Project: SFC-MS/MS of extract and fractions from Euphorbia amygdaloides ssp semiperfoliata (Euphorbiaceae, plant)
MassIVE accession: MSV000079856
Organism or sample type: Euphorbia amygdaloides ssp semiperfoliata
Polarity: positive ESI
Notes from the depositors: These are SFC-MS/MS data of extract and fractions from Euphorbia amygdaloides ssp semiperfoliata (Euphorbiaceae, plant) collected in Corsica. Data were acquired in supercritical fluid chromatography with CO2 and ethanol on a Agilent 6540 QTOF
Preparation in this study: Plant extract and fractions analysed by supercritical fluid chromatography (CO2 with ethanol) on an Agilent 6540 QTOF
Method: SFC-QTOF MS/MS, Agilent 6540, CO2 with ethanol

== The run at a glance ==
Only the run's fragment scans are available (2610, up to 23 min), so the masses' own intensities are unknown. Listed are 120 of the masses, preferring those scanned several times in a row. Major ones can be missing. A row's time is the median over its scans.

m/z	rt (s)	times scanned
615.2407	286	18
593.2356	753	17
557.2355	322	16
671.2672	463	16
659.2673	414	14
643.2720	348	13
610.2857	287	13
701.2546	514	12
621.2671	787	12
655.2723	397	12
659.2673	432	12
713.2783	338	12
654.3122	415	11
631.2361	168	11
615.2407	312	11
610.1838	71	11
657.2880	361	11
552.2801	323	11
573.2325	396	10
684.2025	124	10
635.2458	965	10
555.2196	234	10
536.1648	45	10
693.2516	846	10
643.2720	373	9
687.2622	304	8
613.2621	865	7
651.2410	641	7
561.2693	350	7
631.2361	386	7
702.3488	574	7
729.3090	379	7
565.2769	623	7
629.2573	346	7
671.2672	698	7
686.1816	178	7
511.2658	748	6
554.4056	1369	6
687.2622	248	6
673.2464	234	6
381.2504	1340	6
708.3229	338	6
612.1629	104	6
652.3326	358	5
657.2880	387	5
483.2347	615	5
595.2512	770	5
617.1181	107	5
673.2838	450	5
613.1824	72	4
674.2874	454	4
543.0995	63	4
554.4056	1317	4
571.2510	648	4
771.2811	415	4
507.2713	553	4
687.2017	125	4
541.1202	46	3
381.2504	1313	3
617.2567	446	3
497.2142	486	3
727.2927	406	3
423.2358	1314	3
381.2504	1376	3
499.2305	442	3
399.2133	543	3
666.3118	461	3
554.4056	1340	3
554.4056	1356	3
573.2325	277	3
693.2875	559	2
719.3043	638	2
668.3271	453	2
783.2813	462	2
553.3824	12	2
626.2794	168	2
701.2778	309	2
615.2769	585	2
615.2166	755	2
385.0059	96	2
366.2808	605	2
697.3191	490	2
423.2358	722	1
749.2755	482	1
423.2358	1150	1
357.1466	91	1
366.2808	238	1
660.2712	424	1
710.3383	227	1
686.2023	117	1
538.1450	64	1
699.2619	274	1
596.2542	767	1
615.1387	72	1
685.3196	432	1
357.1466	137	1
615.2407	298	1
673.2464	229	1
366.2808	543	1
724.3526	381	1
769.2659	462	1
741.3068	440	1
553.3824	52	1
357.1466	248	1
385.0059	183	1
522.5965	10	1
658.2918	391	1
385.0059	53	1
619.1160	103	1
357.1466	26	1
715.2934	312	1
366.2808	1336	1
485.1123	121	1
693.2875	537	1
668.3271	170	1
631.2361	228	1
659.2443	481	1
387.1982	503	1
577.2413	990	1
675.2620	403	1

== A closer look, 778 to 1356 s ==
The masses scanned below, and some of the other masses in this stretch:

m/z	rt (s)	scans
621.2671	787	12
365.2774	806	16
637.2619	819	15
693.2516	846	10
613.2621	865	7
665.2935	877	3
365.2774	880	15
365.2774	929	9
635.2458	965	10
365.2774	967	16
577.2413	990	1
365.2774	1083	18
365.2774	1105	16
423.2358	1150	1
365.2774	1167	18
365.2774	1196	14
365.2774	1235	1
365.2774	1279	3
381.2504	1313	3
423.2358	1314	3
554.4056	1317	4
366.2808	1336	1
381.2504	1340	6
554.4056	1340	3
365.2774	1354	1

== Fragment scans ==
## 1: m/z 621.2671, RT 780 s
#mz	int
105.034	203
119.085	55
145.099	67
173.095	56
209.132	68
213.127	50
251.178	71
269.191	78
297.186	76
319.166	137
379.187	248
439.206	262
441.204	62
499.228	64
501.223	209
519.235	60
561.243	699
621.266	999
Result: C33H42NaO10+; most likely C33H42O10 as [M+Na]+. No structure assigned.
Peaks:
m/z 105.034 C7H5O+
m/z 119.085 C9H11+
m/z 269.191 C19H25O+
m/z 297.186 C20H25O2+
m/z 441.204 C27H30NaO4+
m/z 561.243 C31H38NaO8+ (C2H4O2 lost)
m/z 621.266 C33H42NaO10+ (precursor)

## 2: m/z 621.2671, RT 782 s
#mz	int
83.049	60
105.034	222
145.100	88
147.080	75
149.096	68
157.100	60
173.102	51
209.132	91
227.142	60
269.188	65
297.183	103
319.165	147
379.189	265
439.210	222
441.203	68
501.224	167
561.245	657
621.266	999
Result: C33H42NaO10+; most likely C33H42O10 as [M+Na]+. No structure assigned.
Peaks:
m/z 83.049 C5H7O+
m/z 105.034 C7H5O+
m/z 147.080 C10H11O+
m/z 149.096 C10H13O+
m/z 319.165 C20H24NaO2+
m/z 441.203 C27H30NaO4+
m/z 561.245 C31H38NaO8+ (C2H4O2 lost)
m/z 621.266 C33H42NaO10+ (precursor)

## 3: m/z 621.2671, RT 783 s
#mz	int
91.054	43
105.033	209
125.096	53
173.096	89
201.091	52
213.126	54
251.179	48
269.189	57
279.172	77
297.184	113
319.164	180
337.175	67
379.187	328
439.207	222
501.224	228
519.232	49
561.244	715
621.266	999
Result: C33H42NaO10+; most likely C33H42O10 as [M+Na]+. No structure assigned.
Peaks:
m/z 91.054 C7H7+
m/z 105.033 C7H5O+
m/z 125.096 C8H13O+
m/z 173.096 C12H13O+
m/z 201.091 C13H13O2+
m/z 319.164 C20H24NaO2+
m/z 337.175 C20H26NaO3+
m/z 519.232 C29H36NaO7+
m/z 561.244 C31H38NaO8+ (C2H4O2 lost)
m/z 621.266 C33H42NaO10+ (precursor)

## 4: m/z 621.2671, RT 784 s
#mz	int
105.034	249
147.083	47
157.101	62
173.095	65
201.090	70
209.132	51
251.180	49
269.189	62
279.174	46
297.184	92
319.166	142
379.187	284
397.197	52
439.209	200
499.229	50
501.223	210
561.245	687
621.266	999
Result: C33H42NaO10+; most likely C33H42O10 as [M+Na]+. No structure assigned.
Peaks:
m/z 105.034 C7H5O+
m/z 157.101 C12H13+
m/z 173.095 C12H13O+
m/z 209.132 C16H17+
m/z 251.180 C19H23+
m/z 319.166 C20H24NaO2+
m/z 561.245 C31H38NaO8+ (C2H4O2 lost)
m/z 621.266 C33H42NaO10+ (precursor)

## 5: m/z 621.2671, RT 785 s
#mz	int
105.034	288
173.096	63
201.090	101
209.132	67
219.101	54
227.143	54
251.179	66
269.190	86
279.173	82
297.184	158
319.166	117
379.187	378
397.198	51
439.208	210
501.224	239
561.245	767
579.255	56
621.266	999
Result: C33H42NaO10+; most likely C33H42O10 as [M+Na]+. No structure assigned.
Peaks:
m/z 105.034 C7H5O+
m/z 173.096 C12H13O+
m/z 319.166 C20H24NaO2+
m/z 561.245 C31H38NaO8+ (C2H4O2 lost)
m/z 579.255 C31H40NaO9+ (C2H2O lost)
m/z 621.266 C33H42NaO10+ (precursor)

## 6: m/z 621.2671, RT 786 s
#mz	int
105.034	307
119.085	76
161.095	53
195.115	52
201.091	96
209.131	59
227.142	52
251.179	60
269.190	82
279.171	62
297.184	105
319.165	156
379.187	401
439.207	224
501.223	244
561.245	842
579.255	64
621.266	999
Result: C33H42NaO10+; most likely C33H42O10 as [M+Na]+. No structure assigned.
Peaks:
m/z 105.034 C7H5O+
m/z 119.085 C9H11+
m/z 161.095 C11H13O+
m/z 201.091 C13H13O2+
m/z 279.171 C18H24NaO+
m/z 319.165 C20H24NaO2+
m/z 561.245 C31H38NaO8+ (C2H4O2 lost)
m/z 579.255 C31H40NaO9+ (C2H2O lost)
m/z 621.266 C33H42NaO10+ (precursor)

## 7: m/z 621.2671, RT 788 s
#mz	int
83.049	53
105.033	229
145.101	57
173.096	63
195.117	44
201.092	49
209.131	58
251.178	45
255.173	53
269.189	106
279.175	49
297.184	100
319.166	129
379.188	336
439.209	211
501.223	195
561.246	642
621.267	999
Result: C33H42NaO10+; most likely C33H42O10 as [M+Na]+. No structure assigned.
Peaks:
m/z 83.049 C5H7O+
m/z 105.033 C7H5O+
m/z 145.101 C11H13+
m/z 173.096 C12H13O+
m/z 195.117 C15H15+
m/z 201.092 C13H13O2+
m/z 319.166 C20H24NaO2+
m/z 561.246 C31H38NaO8+ (C2H4O2 lost)
m/z 621.267 C33H42NaO10+ (precursor)

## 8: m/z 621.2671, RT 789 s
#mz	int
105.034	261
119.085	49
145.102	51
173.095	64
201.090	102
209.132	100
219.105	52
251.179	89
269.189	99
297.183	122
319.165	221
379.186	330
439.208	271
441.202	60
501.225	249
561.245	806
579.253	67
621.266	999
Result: C33H42NaO10+; most likely C33H42O10 as [M+Na]+. No structure assigned.
Peaks:
m/z 105.034 C7H5O+
m/z 119.085 C9H11+
m/z 145.102 C11H13+
m/z 319.165 C20H24NaO2+
m/z 379.186 C22H28NaO4+
m/z 441.202 C27H30NaO4+
m/z 561.245 C31H38NaO8+ (C2H4O2 lost)
m/z 579.253 C31H40NaO9+ (C2H2O lost)
m/z 621.266 C33H42NaO10+ (precursor)

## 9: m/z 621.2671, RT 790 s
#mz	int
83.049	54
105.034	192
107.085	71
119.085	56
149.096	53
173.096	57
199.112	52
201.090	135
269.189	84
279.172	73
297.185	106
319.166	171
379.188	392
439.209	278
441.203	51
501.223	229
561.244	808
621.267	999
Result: C33H42NaO10+; most likely C33H42O10 as [M+Na]+. No structure assigned.
Peaks:
m/z 83.049 C5H7O+
m/z 105.034 C7H5O+
m/z 107.085 C8H11+
m/z 119.085 C9H11+
m/z 149.096 C10H13O+
m/z 173.096 C12H13O+
m/z 199.112 C14H15O+
m/z 319.166 C20H24NaO2+
m/z 441.203 C27H30NaO4+
m/z 561.244 C31H38NaO8+ (C2H4O2 lost)
m/z 621.267 C33H42NaO10+ (precursor)

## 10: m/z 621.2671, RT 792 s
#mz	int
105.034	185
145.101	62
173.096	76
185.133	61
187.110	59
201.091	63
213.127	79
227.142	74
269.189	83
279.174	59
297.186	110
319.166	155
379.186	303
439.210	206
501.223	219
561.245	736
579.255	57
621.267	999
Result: C33H42NaO10+; most likely C33H42O10 as [M+Na]+. No structure assigned.
Peaks:
m/z 105.034 C7H5O+
m/z 145.101 C11H13+
m/z 173.096 C12H13O+
m/z 185.133 C14H17+
m/z 187.110 C11H16NaO+
m/z 201.091 C13H13O2+
m/z 297.186 C20H25O2+
m/z 319.166 C20H24NaO2+
m/z 379.186 C22H28NaO4+
m/z 561.245 C31H38NaO8+ (C2H4O2 lost)
m/z 579.255 C31H40NaO9+ (C2H2O lost)
m/z 621.267 C33H42NaO10+ (precursor)

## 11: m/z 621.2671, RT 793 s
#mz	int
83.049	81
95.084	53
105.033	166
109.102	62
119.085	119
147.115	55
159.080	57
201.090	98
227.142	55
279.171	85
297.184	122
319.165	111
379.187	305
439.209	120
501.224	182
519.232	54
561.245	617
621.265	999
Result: C33H42NaO10+; most likely C33H42O10 as [M+Na]+. No structure assigned.
Peaks:
m/z 83.049 C5H7O+
m/z 105.033 C7H5O+
m/z 109.102 C8H13+
m/z 119.085 C9H11+
m/z 159.080 C11H11O+
m/z 279.171 C18H24NaO+
m/z 319.165 C20H24NaO2+
m/z 379.187 C22H28NaO4+
m/z 519.232 C29H36NaO7+
m/z 561.245 C31H38NaO8+ (C2H4O2 lost)
m/z 621.265 C33H42NaO10+ (precursor)

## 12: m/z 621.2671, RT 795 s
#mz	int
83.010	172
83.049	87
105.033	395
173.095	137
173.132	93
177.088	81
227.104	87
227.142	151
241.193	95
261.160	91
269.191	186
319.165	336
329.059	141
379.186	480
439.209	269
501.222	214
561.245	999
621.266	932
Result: C33H42NaO10+; most likely C33H42O10 as [M+Na]+. No structure assigned.
Peaks:
m/z 83.010 C2H4NaO2+
m/z 83.049 C5H7O+
m/z 105.033 C7H5O+
m/z 177.088 C9H14NaO2+
m/z 227.104 C13H16NaO2+
m/z 269.191 C19H25O+
m/z 319.165 C20H24NaO2+
m/z 379.186 C22H28NaO4+
m/z 501.222 C29H34NaO6+
m/z 561.245 C31H38NaO8+ (C2H4O2 lost)
m/z 621.266 C33H42NaO10+ (precursor)

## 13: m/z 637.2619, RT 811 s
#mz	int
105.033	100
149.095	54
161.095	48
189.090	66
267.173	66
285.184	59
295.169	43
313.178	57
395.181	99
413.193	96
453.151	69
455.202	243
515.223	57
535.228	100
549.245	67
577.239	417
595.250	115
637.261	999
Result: C33H42NaO11+; most likely C33H42O11 as [M+Na]+. No structure assigned.
Peaks:
m/z 105.033 C7H5O+
m/z 395.181 C22H28NaO5+
m/z 577.239 C31H38NaO9+ (C2H4O2 lost)
m/z 595.250 C31H40NaO10+ (C2H2O lost)
m/z 637.261 C33H42NaO11+ (precursor)

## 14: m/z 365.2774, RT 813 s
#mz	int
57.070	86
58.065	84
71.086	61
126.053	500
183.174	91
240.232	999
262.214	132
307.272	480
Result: [M+Na]+ of C19H38N2O3; probably Lauramidopropyl betaine, CCCCCCCCCCCC(=O)NCCC[N+](C)(C)CC(=O)[O-] or a near isomer. Likely class: Carboxylic acids and derivatives.
Peaks:
m/z 57.070 C4H9+
m/z 58.065 C3H8N+
m/z 71.086 C5H11+
m/z 126.053 C4H9NNaO2+
m/z 183.174 C12H23O+
m/z 240.232 C15H30NO+
m/z 262.214 C15H29NNaO+

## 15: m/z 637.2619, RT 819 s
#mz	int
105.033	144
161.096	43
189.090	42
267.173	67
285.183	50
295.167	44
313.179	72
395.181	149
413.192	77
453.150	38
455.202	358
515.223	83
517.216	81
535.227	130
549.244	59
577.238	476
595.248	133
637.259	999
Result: C33H42NaO11+; most likely C33H42O11 as [M+Na]+. No structure assigned.
Peaks:
m/z 105.033 C7H5O+
m/z 161.096 C11H13O+
m/z 395.181 C22H28NaO5+
m/z 413.192 C22H30NaO6+
m/z 517.216 C29H34NaO7+
m/z 577.238 C31H38NaO9+ (C2H4O2 lost)
m/z 595.248 C31H40NaO10+ (C2H2O lost)
m/z 637.259 C33H42NaO11+ (precursor)

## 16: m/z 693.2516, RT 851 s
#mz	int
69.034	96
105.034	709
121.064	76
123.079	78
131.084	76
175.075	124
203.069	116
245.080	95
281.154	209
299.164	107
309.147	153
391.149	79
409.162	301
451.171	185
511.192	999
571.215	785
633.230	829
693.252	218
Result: C35H42NaO13+; most likely C35H42O13 as [M+Na]+. No structure assigned.
Chance of each structure for C35H42O13 [M+Na]+:
C=C1C(OC(=O)c2ccccc2)C(OC(C)=O)C(=O)C(C)(C)C=CC(C)C(=O)C2(OC(C)=O)CC(C)(O)C(OC(C)=O)C2C1OC(C)=O 22%
C=C1C(OC(C)=O)C(OC(C)=O)C(=O)C(C)(C)C=CC(C)C(=O)C2(OC(C)=O)CC(C)(O)C(OC(C)=O)C2C1OC(=O)c1ccccc1 3%
something else 75%
Peaks:
m/z 69.034 C4H5O+
m/z 105.034 C7H5O+
m/z 121.064 C8H9O+
m/z 175.075 C11H11O2+
m/z 391.149 C22H24NaO5+
m/z 633.230 C33H38NaO11+ (C2H4O2 lost)
m/z 693.252 C35H42NaO13+ (precursor)

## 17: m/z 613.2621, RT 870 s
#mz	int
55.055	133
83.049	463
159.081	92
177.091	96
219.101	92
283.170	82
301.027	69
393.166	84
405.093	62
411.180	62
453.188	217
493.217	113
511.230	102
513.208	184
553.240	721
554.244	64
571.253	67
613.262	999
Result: C31H42NaO11+; most likely C31H42O11 as [M+Na]+. No structure assigned.
Peaks:
m/z 55.055 C4H7+
m/z 83.049 C5H7O+
m/z 159.081 C11H11O+
m/z 177.091 C11H13O2+
m/z 219.101 C13H15O3+
m/z 283.170 C19H23O2+
m/z 493.217 C27H34NaO7+
m/z 553.240 C29H38NaO9+ (C2H4O2 lost)
m/z 571.253 C29H40NaO10+ (C2H2O lost)
m/z 613.262 C31H42NaO11+ (precursor)

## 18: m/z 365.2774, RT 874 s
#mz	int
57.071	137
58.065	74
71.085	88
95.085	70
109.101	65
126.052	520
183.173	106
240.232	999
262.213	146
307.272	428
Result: [M+Na]+ of C19H38N2O3; probably Lauramidopropyl betaine, CCCCCCCCCCCC(=O)NCCC[N+](C)(C)CC(=O)[O-] or a near isomer. Likely class: Carboxylic acids and derivatives.
Peaks:
m/z 57.071 C4H9+
m/z 58.065 C3H8N+
m/z 71.085 C5H11+
m/z 95.085 C7H11+
m/z 109.101 C8H13+
m/z 126.052 C4H9NNaO2+
m/z 183.173 C12H23O+
m/z 240.232 C15H30NO+
m/z 262.213 C15H29NNaO+

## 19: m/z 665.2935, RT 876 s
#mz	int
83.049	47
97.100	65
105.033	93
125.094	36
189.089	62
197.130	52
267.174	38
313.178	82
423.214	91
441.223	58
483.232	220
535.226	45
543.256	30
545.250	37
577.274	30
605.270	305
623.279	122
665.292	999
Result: Tentative composition C35H46NaO11+.
Peaks:
m/z 83.049 C5H7O+
m/z 97.100 C7H13+
m/z 105.033 C7H5O+
m/z 125.094 C6H14NaO+
m/z 189.089 C10H14NaO2+
m/z 441.223 C24H34NaO6+
m/z 535.226 C29H36NaO8+
m/z 577.274 C32H42NaO8+ (C3H4O3 lost)
m/z 605.270 C33H42NaO9+ (C2H4O2 lost)
m/z 623.279 C33H44NaO10+ (C2H2O lost)
m/z 665.292 C35H46NaO11+ (precursor)

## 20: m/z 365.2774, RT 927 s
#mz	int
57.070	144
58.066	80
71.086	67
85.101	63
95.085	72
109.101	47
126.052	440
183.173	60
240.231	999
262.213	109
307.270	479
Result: [M+Na]+ of C19H38N2O3; probably Lauramidopropyl betaine, CCCCCCCCCCCC(=O)NCCC[N+](C)(C)CC(=O)[O-] or a near isomer. Likely class: Carboxylic acids and derivatives.
Peaks:
m/z 57.070 C4H9+
m/z 58.066 C3H8N+
m/z 71.086 C5H11+
m/z 85.101 C6H13+
m/z 95.085 C7H11+
m/z 109.101 C8H13+
m/z 126.052 C4H9NNaO2+
m/z 183.173 C12H23O+
m/z 240.231 C15H30NO+
m/z 262.213 C15H29NNaO+
m/z 307.270 C17H36N2NaO+ (C2H2O2 lost)

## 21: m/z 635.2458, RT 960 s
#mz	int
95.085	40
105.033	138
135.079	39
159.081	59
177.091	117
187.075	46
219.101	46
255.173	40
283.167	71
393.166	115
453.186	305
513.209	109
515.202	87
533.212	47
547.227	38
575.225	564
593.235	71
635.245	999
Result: C33H40NaO11+; most likely C33H40O11 as [M+Na]+. No structure assigned.
Peaks:
m/z 95.085 C7H11+
m/z 105.033 C7H5O+
m/z 159.081 C11H11O+
m/z 177.091 C11H13O2+
m/z 393.166 C22H26NaO5+
m/z 533.212 C29H34NaO8+
m/z 575.225 C31H36NaO9+ (C2H4O2 lost)
m/z 593.235 C31H38NaO10+ (C2H2O lost)
m/z 635.245 C33H40NaO11+ (precursor)

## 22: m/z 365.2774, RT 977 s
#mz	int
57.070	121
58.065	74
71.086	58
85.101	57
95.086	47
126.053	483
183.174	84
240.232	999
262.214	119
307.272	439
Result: [M+Na]+ of C19H38N2O3; probably Lauramidopropyl betaine, CCCCCCCCCCCC(=O)NCCC[N+](C)(C)CC(=O)[O-] or a near isomer. Likely class: Carboxylic acids and derivatives.
Peaks:
m/z 57.070 C4H9+
m/z 58.065 C3H8N+
m/z 71.086 C5H11+
m/z 85.101 C6H13+
m/z 95.086 C7H11+
m/z 126.053 C4H9NNaO2+
m/z 183.174 C12H23O+
m/z 240.232 C15H30NO+

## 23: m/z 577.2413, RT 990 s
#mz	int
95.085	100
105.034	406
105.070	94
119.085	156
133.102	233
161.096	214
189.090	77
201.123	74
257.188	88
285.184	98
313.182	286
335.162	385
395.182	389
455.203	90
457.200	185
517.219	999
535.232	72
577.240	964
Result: C31H38NaO9+; most likely C31H38O9 as [M+Na]+. No structure assigned.
Chance of each structure for C31H38O9 [M+Na]+:
CC(=O)OC1C(C)=CC(=O)C(OC(C)=O)C(C)(C)C=CC(C)C(=O)C2(O)CC(C)C(OC(=O)c3ccccc3)C12 (in silico) 9%
CC(=O)OC1=C2C(C)C(O)CC(C(OC(=O)c3ccccc3)C3C(C)(CCC4OCC43OC(C)=O)C1=O)C2(C)C 9%
CC(=O)OC1C2=C(C)C(=O)CC(C(OC(=O)c3ccccc3)C3C(C)(CCC4OCC43O)C1OC(C)=O)C2(C)C 7%
something else 75%
Peaks:
m/z 95.085 C7H11+
m/z 105.034 C7H5O+
m/z 105.070 C8H9+
m/z 119.085 C9H11+
m/z 133.102 C10H13+
m/z 161.096 C11H13O+
m/z 201.123 C12H18NaO+
m/z 313.182 C20H25O3+
m/z 517.219 C29H34NaO7+ (C2H4O2 lost)
m/z 577.240 C31H38NaO9+ (precursor)

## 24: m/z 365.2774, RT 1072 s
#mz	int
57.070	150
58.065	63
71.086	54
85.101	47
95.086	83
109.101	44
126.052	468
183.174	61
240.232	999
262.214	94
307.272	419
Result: [M+Na]+ of C19H38N2O3; probably Lauramidopropyl betaine, CCCCCCCCCCCC(=O)NCCC[N+](C)(C)CC(=O)[O-] or a near isomer. Likely class: Carboxylic acids and derivatives.
Peaks:
m/z 57.070 C4H9+
m/z 58.065 C3H8N+
m/z 71.086 C5H11+
m/z 85.101 C6H13+
m/z 95.086 C7H11+
m/z 109.101 C8H13+
m/z 126.052 C4H9NNaO2+
m/z 183.174 C12H23O+
m/z 240.232 C15H30NO+
m/z 262.214 C15H29NNaO+

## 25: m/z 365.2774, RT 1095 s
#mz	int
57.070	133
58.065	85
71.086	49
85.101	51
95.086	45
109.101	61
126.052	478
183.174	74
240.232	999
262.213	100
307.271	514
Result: [M+Na]+ of C19H38N2O3; probably Lauramidopropyl betaine, CCCCCCCCCCCC(=O)NCCC[N+](C)(C)CC(=O)[O-] or a near isomer. Likely class: Carboxylic acids and derivatives.
Peaks:
m/z 57.070 C4H9+
m/z 58.065 C3H8N+
m/z 71.086 C5H11+
m/z 85.101 C6H13+
m/z 95.086 C7H11+
m/z 109.101 C8H13+
m/z 126.052 C4H9NNaO2+
m/z 183.174 C12H23O+
m/z 240.232 C15H30NO+
m/z 262.213 C15H29NNaO+

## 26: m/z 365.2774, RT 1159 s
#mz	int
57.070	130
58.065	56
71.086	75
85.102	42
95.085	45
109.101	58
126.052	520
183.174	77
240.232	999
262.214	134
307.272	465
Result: [M+Na]+ of C19H38N2O3; probably Lauramidopropyl betaine, CCCCCCCCCCCC(=O)NCCC[N+](C)(C)CC(=O)[O-] or a near isomer. Likely class: Carboxylic acids and derivatives.
Peaks:
m/z 57.070 C4H9+
m/z 58.065 C3H8N+
m/z 71.086 C5H11+
m/z 85.102 C6H13+
m/z 95.085 C7H11+
m/z 109.101 C8H13+
m/z 126.052 C4H9NNaO2+
m/z 183.174 C12H23O+
m/z 240.232 C15H30NO+

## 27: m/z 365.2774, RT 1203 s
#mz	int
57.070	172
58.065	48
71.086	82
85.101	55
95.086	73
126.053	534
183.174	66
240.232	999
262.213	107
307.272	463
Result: [M+Na]+ of C19H38N2O3; probably Lauramidopropyl betaine, CCCCCCCCCCCC(=O)NCCC[N+](C)(C)CC(=O)[O-] or a near isomer. Likely class: Carboxylic acids and derivatives.
Peaks:
m/z 57.070 C4H9+
m/z 58.065 C3H8N+
m/z 71.086 C5H11+
m/z 85.101 C6H13+
m/z 95.086 C7H11+
m/z 126.053 C4H9NNaO2+
m/z 183.174 C12H23O+
m/z 240.232 C15H30NO+
m/z 262.213 C15H29NNaO+

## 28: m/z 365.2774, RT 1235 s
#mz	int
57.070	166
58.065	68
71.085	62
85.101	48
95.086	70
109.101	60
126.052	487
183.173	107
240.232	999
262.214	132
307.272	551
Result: [M+Na]+ of C19H38N2O3; probably Lauramidopropyl betaine, CCCCCCCCCCCC(=O)NCCC[N+](C)(C)CC(=O)[O-] or a near isomer. Likely class: Carboxylic acids and derivatives.
Peaks:
m/z 57.070 C4H9+
m/z 58.065 C3H8N+
m/z 71.085 C5H11+
m/z 85.101 C6H13+
m/z 95.086 C7H11+
m/z 109.101 C8H13+
m/z 126.052 C4H9NNaO2+
m/z 183.173 C12H23O+
m/z 240.232 C15H30NO+
m/z 262.214 C15H29NNaO+

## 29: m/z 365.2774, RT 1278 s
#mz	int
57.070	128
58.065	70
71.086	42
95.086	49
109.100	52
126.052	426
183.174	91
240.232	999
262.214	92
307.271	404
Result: [M+Na]+ of C19H38N2O3; probably Lauramidopropyl betaine, CCCCCCCCCCCC(=O)NCCC[N+](C)(C)CC(=O)[O-] or a near isomer. Likely class: Carboxylic acids and derivatives.
Peaks:
m/z 57.070 C4H9+
m/z 58.065 C3H8N+
m/z 71.086 C5H11+
m/z 95.086 C7H11+
m/z 109.100 C8H13+
m/z 126.052 C4H9NNaO2+
m/z 183.174 C12H23O+
m/z 240.232 C15H30NO+
m/z 307.271 C17H36N2NaO+ (C2H2O2 lost)

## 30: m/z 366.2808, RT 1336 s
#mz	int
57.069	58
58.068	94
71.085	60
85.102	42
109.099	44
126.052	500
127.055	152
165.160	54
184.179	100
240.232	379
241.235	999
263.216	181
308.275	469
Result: Tentative composition C19H38N2NaO3+. The selected precursor is its M+1 isotope peak.

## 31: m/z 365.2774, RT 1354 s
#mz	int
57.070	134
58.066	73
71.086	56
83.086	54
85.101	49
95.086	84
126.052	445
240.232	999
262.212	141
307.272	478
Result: [M+Na]+ of C19H38N2O3; probably Lauramidopropyl betaine, CCCCCCCCCCCC(=O)NCCC[N+](C)(C)CC(=O)[O-] or a near isomer. Likely class: Carboxylic acids and derivatives.
Peaks:
m/z 57.070 C4H9+
m/z 58.066 C3H8N+
m/z 71.086 C5H11+
m/z 83.086 C6H11+
m/z 85.101 C6H13+
m/z 95.086 C7H11+
m/z 126.052 C4H9NNaO2+
m/z 240.232 C15H30NO+
m/z 262.212 C15H29NNaO+

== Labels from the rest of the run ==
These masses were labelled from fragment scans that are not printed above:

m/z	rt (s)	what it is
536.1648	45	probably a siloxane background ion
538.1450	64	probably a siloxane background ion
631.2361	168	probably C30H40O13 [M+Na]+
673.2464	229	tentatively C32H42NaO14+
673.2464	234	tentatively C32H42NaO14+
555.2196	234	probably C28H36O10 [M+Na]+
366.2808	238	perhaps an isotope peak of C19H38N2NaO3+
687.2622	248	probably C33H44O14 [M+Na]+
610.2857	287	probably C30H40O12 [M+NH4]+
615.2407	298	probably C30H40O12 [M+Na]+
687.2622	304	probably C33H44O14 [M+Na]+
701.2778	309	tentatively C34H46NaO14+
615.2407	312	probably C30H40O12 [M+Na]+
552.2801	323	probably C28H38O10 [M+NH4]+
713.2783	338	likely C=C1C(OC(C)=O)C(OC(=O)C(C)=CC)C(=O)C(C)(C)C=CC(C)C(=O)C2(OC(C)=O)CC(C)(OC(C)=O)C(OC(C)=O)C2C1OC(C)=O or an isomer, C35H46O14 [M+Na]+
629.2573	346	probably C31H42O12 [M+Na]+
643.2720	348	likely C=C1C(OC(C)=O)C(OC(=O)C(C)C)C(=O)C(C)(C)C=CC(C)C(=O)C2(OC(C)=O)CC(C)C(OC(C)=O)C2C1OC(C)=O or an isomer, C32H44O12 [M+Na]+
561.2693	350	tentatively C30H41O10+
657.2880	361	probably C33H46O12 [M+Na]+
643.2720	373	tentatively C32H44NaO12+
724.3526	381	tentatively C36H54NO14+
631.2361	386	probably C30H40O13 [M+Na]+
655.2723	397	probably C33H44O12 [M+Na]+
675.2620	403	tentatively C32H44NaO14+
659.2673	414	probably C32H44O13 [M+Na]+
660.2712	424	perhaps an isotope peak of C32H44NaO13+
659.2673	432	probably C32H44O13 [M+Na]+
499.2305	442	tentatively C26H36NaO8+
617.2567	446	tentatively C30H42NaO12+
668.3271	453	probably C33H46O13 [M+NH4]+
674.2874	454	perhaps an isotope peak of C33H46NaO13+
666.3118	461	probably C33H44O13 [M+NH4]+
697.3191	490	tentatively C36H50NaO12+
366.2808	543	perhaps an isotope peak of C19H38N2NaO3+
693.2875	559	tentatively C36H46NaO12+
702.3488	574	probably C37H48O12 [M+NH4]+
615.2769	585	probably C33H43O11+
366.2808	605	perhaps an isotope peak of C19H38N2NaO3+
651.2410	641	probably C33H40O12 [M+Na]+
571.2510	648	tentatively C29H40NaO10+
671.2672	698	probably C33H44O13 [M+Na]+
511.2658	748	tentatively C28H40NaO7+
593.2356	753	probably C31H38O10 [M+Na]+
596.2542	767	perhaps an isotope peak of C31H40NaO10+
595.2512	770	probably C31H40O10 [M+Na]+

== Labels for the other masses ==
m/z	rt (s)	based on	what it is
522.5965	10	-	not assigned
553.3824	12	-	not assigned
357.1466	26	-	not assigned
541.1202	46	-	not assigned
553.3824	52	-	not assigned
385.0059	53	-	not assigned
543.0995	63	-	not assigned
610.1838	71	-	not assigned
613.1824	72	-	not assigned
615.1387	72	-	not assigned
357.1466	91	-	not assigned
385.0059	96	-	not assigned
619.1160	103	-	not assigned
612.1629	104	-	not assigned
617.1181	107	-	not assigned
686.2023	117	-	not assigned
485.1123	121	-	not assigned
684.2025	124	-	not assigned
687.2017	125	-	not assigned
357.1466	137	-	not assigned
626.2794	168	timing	probably [M+NH4]+ of the molecule that gives 631.2361 (C30H40O13)
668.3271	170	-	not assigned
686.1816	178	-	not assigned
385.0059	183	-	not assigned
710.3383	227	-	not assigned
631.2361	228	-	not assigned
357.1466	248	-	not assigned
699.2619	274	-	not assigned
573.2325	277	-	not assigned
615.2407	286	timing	probably [M+Na]+ of the molecule that gives 610.2857 (C30H40O12)
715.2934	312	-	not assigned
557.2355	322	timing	probably [M+Na]+ of the molecule that gives 552.2801 (C28H38O10)
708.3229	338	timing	probably [M+NH4]+ of the molecule that gives 713.2783 (C35H46O14)
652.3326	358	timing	probably [M+NH4]+ of the molecule that gives 657.2880 (C33H46O12)
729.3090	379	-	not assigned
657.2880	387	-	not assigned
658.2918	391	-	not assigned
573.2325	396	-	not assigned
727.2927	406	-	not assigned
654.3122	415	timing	probably [M+NH4]+ of the molecule that gives 659.2673 (C32H44O13)
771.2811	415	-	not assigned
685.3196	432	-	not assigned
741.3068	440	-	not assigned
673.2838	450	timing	probably [M+Na]+ of the molecule that gives 668.3271 (C33H46O13)
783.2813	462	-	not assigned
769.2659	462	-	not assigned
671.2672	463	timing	probably [M+Na]+ of the molecule that gives 666.3118 (C33H44O13)
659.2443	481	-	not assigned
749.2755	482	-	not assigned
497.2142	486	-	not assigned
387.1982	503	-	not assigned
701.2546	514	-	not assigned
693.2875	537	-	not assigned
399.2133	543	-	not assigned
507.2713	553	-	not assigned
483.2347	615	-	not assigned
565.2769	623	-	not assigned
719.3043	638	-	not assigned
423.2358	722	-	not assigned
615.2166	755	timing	probably [M+2Na-H]+ of the molecule that gives 593.2356 (C31H38O10)
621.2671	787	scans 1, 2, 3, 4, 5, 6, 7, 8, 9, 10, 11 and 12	probably C33H42O10 [M+Na]+
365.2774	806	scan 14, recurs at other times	likely Lauramidopropyl betaine or an isomer, C19H38N2O3 [M+Na]+, usually a lab contaminant (perhaps background, or a peak's tail)
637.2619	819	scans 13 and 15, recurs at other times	probably C33H42O11 [M+Na]+ (perhaps background, or a peak's tail)
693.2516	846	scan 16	probably C35H42O13 [M+Na]+
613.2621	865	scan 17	probably C31H42O11 [M+Na]+
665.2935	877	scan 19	tentatively C35H46NaO11+
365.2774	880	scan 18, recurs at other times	likely Lauramidopropyl betaine or an isomer, C19H38N2O3 [M+Na]+, usually a lab contaminant (perhaps background, or a peak's tail)
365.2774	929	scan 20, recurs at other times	likely Lauramidopropyl betaine or an isomer, C19H38N2O3 [M+Na]+, usually a lab contaminant (perhaps background, or a peak's tail)
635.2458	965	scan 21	probably C33H40O11 [M+Na]+
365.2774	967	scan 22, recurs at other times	likely Lauramidopropyl betaine or an isomer, C19H38N2O3 [M+Na]+, usually a lab contaminant (perhaps background, or a peak's tail)
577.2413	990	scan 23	probably C31H38O9 [M+Na]+
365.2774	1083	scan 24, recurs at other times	likely Lauramidopropyl betaine or an isomer, C19H38N2O3 [M+Na]+, usually a lab contaminant (perhaps background, or a peak's tail)
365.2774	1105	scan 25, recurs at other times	likely Lauramidopropyl betaine or an isomer, C19H38N2O3 [M+Na]+, usually a lab contaminant (perhaps background, or a peak's tail)
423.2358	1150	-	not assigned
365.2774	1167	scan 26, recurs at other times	likely Lauramidopropyl betaine or an isomer, C19H38N2O3 [M+Na]+, usually a lab contaminant (perhaps background, or a peak's tail)
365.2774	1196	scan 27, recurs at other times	likely Lauramidopropyl betaine or an isomer, C19H38N2O3 [M+Na]+, usually a lab contaminant (perhaps background, or a peak's tail)
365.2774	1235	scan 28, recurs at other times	likely Lauramidopropyl betaine or an isomer, C19H38N2O3 [M+Na]+, usually a lab contaminant (perhaps background, or a peak's tail)
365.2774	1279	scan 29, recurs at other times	likely Lauramidopropyl betaine or an isomer, C19H38N2O3 [M+Na]+, usually a lab contaminant (perhaps background, or a peak's tail)
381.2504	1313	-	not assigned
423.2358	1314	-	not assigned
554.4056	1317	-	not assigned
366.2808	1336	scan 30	perhaps an isotope peak of C19H38N2NaO3+
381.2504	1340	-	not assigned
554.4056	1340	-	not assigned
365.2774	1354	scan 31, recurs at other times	likely Lauramidopropyl betaine or an isomer, C19H38N2O3 [M+Na]+, usually a lab contaminant (perhaps background, or a peak's tail)
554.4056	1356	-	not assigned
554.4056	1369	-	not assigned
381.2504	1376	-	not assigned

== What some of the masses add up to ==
- At 168 s, 2 masses probably come from one molecule, C30H40O13: 631.2361 [M+Na]+ and 626.2794 [M+NH4]+.
- At 287 s, 2 masses probably come from one molecule, C30H40O12: 610.2857 [M+NH4]+ and 615.2407 [M+Na]+.
- At 323 s, 2 masses probably come from one molecule, C28H38O10: 552.2801 [M+NH4]+ and 557.2355 [M+Na]+.
- At 338 s, 2 masses probably come from one molecule, likely C=C1C(OC(C)=O)C(OC(=O)C(C)=CC)C(=O)C(C)(C)C=CC(C)C(=O)C2(OC(C)=O)CC(C)(OC(C)=O)C(OC(C)=O)C2C1OC(C)=O or an isomer (C35H46O14): 713.2783 [M+Na]+ and 708.3229 [M+NH4]+.
- At 361 s, 2 masses probably come from one molecule, C33H46O12: 657.2880 [M+Na]+ and 652.3326 [M+NH4]+.
- At 414 s, 2 masses probably come from one molecule, C32H44O13: 659.2673 [M+Na]+ and 654.3122 [M+NH4]+.
- At 453 s, 2 masses probably come from one molecule, C33H46O13: 668.3271 [M+NH4]+ and 673.2838 [M+Na]+.
- At 461 s, 2 masses probably come from one molecule, C33H44O13: 666.3118 [M+NH4]+ and 671.2672 [M+Na]+.
- At 753 s, 2 masses probably come from one molecule, C31H38O10: 593.2356 [M+Na]+ and 615.2166 [M+2Na-H]+.